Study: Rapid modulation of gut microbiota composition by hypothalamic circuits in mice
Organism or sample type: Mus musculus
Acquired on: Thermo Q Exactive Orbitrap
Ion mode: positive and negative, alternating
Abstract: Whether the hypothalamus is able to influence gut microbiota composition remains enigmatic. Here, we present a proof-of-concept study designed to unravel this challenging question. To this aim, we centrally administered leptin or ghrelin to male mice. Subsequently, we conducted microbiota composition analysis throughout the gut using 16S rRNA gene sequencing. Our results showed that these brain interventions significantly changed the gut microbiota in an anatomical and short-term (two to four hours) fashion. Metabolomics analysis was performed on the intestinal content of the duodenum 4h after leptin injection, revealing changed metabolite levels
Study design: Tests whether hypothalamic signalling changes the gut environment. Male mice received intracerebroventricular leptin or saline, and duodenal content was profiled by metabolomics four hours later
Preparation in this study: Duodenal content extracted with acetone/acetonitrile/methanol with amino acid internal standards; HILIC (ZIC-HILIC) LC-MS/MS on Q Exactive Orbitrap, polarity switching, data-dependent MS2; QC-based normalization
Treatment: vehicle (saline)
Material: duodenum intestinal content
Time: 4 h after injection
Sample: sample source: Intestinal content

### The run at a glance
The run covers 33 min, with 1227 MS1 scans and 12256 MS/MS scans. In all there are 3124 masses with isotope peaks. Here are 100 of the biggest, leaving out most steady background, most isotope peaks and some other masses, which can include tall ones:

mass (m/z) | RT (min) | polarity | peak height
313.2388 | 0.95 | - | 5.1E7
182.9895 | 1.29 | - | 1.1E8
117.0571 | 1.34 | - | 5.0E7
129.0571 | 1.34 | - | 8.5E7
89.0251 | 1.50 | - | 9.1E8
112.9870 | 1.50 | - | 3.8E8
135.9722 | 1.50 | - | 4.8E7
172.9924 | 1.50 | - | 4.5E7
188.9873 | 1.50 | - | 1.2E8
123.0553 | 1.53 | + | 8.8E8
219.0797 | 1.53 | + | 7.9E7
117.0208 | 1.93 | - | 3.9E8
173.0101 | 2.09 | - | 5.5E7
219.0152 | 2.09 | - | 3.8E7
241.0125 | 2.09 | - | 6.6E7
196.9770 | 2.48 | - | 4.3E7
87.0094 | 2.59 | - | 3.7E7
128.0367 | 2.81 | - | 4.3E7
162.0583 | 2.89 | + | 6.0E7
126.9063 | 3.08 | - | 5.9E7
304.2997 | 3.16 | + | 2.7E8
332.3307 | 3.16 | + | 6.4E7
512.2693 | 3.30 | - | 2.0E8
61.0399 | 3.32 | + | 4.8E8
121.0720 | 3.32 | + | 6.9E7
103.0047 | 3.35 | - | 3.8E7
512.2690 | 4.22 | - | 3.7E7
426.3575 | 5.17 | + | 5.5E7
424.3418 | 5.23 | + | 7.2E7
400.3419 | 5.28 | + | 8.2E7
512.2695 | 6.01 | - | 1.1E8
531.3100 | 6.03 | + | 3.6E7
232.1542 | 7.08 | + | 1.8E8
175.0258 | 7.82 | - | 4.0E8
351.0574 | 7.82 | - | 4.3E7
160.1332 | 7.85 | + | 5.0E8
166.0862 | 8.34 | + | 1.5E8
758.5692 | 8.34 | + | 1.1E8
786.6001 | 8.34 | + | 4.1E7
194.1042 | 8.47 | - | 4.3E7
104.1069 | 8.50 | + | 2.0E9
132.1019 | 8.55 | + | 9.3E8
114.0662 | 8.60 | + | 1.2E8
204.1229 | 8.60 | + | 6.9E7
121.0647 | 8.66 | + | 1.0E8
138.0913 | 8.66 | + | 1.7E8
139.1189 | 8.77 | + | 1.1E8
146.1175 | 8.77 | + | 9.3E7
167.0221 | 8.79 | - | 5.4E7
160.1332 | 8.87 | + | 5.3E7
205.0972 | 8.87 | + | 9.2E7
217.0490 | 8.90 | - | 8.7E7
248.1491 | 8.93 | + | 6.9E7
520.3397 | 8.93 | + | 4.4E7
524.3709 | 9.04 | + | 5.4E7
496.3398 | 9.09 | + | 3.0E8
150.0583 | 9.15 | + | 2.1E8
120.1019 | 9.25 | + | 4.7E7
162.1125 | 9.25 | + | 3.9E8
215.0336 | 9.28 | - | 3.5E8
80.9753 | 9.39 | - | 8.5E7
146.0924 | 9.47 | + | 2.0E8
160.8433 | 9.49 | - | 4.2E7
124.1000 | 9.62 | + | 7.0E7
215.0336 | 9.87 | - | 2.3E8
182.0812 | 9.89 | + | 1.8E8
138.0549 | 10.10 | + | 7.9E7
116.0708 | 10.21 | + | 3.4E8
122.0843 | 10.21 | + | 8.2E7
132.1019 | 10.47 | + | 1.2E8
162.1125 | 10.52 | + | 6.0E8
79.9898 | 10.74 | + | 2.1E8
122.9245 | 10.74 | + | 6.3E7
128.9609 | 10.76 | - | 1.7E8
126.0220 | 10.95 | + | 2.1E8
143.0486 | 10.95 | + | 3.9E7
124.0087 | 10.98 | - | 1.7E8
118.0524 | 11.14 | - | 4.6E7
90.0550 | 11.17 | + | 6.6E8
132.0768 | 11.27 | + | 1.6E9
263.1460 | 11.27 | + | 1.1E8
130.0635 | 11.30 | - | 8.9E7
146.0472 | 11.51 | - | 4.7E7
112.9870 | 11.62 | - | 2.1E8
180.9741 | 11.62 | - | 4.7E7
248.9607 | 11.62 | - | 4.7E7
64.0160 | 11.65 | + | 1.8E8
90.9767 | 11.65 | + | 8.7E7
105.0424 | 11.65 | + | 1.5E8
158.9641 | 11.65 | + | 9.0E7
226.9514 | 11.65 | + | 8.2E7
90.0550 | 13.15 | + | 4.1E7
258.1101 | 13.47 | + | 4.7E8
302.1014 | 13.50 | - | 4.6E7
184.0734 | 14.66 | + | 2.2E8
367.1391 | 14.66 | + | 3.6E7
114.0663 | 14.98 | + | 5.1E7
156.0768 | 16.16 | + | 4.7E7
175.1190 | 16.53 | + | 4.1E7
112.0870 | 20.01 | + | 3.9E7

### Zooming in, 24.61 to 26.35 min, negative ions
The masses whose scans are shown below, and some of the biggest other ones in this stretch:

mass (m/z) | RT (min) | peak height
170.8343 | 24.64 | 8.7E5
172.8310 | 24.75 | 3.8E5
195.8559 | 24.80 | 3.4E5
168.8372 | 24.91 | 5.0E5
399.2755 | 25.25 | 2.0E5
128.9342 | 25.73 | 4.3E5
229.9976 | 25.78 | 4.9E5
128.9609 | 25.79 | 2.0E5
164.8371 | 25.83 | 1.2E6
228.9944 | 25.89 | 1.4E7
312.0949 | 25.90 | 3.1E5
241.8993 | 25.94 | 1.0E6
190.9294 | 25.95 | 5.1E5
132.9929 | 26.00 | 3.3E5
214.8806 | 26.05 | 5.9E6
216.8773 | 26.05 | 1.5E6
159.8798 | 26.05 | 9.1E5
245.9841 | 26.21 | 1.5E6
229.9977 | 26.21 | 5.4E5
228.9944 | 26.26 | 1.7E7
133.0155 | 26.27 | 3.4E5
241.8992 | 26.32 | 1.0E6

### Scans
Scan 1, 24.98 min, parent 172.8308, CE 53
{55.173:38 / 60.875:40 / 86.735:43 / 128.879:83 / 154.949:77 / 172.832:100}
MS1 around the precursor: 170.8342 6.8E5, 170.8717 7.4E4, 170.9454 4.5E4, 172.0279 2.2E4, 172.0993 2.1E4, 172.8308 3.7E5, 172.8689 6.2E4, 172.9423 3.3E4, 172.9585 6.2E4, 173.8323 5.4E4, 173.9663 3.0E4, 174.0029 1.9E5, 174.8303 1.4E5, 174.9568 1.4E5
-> Reads as inorganic or metal-containing ion. This scan alone may not settle the call. (p = 0.78)

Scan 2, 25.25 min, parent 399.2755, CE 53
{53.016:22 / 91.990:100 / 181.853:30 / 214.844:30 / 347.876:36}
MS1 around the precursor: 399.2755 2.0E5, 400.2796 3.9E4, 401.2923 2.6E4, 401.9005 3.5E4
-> Tentative composition C22H39O6-. Much of the strong signal is not assigned to this ion.

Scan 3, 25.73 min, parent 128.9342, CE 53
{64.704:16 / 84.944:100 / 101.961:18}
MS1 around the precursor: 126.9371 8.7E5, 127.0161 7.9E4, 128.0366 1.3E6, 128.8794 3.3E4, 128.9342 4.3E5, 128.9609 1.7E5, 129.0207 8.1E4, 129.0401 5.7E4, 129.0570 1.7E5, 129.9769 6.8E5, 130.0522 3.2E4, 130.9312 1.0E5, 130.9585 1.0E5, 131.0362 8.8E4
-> Reads as inorganic or metal-containing ion. This scan alone may not settle the call. (p = 0.78) The spectrum may be mixed.

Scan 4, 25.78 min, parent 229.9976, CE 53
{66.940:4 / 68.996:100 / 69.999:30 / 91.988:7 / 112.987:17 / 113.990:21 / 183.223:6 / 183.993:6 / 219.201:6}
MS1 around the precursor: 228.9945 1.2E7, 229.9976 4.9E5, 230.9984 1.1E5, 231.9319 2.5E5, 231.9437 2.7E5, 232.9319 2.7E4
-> Tentative composition C4H3F6O4-. The selected precursor is its M+1 isotope peak. (p = 0.82)

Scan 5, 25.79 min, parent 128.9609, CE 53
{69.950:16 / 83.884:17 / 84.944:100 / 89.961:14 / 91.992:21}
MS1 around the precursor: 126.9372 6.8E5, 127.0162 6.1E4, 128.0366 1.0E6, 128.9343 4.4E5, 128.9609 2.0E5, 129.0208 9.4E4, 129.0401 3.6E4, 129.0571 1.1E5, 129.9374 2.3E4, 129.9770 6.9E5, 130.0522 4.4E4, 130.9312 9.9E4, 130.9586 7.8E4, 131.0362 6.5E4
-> Reads as inorganic or metal-containing ion. (p = 0.65) The spectrum may be mixed.

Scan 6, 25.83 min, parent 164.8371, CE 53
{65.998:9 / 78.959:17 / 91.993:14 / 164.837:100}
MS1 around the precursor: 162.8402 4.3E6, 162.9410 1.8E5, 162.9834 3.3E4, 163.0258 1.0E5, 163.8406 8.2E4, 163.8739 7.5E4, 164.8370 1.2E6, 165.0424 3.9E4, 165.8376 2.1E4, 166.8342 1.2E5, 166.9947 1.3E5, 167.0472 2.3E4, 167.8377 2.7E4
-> Reads as inorganic or metal-containing ion. This scan alone may not settle the call. (p = 0.78)

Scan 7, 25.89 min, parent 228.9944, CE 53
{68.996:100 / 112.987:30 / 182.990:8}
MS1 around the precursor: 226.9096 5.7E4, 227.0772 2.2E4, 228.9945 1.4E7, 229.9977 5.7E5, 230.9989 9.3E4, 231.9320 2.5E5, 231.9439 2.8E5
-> Tentative composition C4H3F6O4-. (p = 0.84).
Annotated peaks:
  182.990 C3HF6O2- loss of CH2O2
  68.996 CF3- loss of C3H3F3O4

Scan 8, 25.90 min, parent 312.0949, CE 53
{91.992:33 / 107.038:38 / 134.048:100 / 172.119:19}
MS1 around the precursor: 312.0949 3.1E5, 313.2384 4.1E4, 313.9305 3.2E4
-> [M+HCOO]- of C10H13N5O4; best candidate, uncertain: Adenosine, Nc1ncnc2c1ncn2C1OC(CO)C(O)C1O. (p = 0.68).
Annotated peaks:
  107.038 C6H5NO-•
Candidates for C10H13N5O4 [M+HCOO]-, with the chance of each:
  68% Adenosine, Nc1ncnc2c1ncn2C1OC(CO)C(O)C1O
  32% something else

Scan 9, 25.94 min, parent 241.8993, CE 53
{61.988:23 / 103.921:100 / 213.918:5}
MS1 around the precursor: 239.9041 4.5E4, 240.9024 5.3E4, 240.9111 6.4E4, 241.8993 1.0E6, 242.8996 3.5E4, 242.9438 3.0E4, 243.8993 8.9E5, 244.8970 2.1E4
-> Reads as inorganic or metal-containing ion. (p = 0.80)

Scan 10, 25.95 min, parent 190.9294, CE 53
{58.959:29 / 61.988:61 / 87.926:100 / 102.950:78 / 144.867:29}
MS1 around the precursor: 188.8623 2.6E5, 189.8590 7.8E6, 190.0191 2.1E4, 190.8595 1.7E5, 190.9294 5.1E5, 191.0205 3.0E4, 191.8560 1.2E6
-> Reads as inorganic or metal-containing ion. (p = 0.80)

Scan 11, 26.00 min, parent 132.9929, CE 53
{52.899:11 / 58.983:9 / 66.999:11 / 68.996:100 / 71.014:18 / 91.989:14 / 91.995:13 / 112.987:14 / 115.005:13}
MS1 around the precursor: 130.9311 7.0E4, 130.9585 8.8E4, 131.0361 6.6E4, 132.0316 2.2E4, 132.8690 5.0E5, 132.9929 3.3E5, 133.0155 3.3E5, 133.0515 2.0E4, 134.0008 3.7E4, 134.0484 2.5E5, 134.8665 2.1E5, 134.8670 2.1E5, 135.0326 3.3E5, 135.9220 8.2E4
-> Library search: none. No formula scored well. Low-mass fragments fit 71.014 C3H3O2-. The spectrum may be mixed.

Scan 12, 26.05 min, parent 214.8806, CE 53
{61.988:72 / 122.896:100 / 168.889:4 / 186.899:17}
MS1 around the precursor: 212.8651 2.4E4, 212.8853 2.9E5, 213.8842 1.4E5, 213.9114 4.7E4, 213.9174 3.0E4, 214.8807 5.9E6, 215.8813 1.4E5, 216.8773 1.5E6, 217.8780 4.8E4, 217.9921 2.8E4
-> Reads as inorganic or metal-containing ion. (p = 0.80)

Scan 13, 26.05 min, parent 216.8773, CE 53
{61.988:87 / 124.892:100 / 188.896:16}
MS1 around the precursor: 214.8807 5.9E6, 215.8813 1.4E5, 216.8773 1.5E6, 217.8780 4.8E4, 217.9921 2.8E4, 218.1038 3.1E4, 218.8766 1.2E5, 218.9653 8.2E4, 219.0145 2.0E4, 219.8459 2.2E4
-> Reads as inorganic or metal-containing ion. (p = 0.80)

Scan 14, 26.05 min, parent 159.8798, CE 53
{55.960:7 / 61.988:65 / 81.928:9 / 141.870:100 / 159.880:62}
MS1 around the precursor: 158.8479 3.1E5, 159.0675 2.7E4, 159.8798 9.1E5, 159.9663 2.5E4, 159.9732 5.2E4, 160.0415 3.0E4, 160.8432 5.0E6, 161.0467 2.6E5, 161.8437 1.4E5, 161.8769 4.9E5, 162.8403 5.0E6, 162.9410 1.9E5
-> Reads as inorganic or metal-containing ion. (p = 0.65)

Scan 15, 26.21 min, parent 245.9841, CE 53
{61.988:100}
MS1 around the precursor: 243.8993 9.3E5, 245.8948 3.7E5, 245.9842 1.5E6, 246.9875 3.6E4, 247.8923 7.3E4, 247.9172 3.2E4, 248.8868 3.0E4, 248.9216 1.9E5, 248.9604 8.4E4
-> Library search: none. Ranked ion formulas (unconfirmed): C4H9NO7PS- 0.18.

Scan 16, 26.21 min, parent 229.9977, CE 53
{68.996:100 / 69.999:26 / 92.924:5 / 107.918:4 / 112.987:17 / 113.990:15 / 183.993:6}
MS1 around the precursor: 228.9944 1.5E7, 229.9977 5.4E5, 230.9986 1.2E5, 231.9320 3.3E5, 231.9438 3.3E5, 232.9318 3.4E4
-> Tentative composition C4H3F6O4-. The selected precursor is its M+1 isotope peak. (p = 0.68)

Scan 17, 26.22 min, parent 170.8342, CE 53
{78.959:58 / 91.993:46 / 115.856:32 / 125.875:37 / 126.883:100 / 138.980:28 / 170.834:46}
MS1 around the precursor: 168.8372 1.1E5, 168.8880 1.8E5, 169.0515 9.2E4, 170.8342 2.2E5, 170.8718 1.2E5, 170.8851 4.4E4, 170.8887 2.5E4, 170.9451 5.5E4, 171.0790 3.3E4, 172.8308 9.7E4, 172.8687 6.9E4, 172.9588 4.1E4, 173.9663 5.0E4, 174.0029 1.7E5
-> Reads as inorganic or metal-containing ion. This scan alone may not settle the call. (p = 0.78) The spectrum may be mixed.

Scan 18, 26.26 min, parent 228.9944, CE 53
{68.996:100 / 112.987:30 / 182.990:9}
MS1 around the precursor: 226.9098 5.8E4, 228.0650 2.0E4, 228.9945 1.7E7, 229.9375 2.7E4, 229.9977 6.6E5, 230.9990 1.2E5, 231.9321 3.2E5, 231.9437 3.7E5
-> Tentative composition C4H3F6O4-. (p = 0.84).
Annotated peaks:
  182.990 C3HF6O2- loss of CH2O2
  68.996 CF3- loss of C3H3F3O4

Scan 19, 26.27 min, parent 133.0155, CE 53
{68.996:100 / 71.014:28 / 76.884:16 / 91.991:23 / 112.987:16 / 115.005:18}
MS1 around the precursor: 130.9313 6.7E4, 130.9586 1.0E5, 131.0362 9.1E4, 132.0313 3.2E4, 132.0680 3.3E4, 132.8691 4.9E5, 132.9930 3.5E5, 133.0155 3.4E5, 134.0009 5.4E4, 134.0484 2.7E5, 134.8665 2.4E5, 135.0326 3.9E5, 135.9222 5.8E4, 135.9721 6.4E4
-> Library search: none. No formula scored well. Low-mass fragments fit 71.014 C3H3O2-. The spectrum may be mixed.

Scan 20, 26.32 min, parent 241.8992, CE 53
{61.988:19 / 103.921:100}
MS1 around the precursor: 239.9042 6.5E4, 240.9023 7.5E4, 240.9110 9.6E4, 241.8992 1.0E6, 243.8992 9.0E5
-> Reads as inorganic or metal-containing ion. (p = 0.80)

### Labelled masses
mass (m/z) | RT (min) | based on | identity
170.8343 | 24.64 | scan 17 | probably an inorganic or metal-containing ion
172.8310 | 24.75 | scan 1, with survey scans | probably an isotope peak of 170.8343
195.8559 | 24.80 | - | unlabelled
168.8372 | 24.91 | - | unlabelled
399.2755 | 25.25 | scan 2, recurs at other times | tentatively C22H39O6- (the spectrum may be mixed) (perhaps background, or a peak's tail)
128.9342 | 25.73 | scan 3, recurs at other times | probably an inorganic or metal-containing ion (perhaps background, or a peak's tail)
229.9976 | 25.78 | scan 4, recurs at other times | perhaps an isotope peak of C4H3F6O4- (perhaps background, or a peak's tail)
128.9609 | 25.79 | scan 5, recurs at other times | probably an inorganic or metal-containing ion (perhaps background, or a peak's tail)
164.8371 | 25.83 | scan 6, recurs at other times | probably an inorganic or metal-containing ion (perhaps background, or a peak's tail)
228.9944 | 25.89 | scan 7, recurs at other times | tentatively C4H3F6O4- (perhaps background, or a peak's tail)
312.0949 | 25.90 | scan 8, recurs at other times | tentatively Adenosine, C10H13N5O4 [M+HCOO]- (perhaps background, or a peak's tail)
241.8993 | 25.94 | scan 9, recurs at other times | probably an inorganic or metal-containing ion (perhaps background, or a peak's tail)
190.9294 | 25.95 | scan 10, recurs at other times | probably an inorganic or metal-containing ion (perhaps background, or a peak's tail)
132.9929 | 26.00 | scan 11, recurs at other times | unlabelled (perhaps background, or a peak's tail)
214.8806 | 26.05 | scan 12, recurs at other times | probably an inorganic or metal-containing ion (perhaps background, or a peak's tail)
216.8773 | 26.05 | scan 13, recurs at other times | probably an inorganic or metal-containing ion (perhaps background, or a peak's tail)
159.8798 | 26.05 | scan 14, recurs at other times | probably an inorganic or metal-containing ion (perhaps background, or a peak's tail)
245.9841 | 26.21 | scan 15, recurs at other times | unlabelled (perhaps background, or a peak's tail)
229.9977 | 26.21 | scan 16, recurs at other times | perhaps an isotope peak of C4H3F6O4- (perhaps background, or a peak's tail)
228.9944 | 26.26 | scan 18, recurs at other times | tentatively C4H3F6O4- (perhaps background, or a peak's tail)
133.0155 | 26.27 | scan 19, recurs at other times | unlabelled (perhaps background, or a peak's tail)
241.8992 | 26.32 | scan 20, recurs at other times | probably an inorganic or metal-containing ion (perhaps background, or a peak's tail)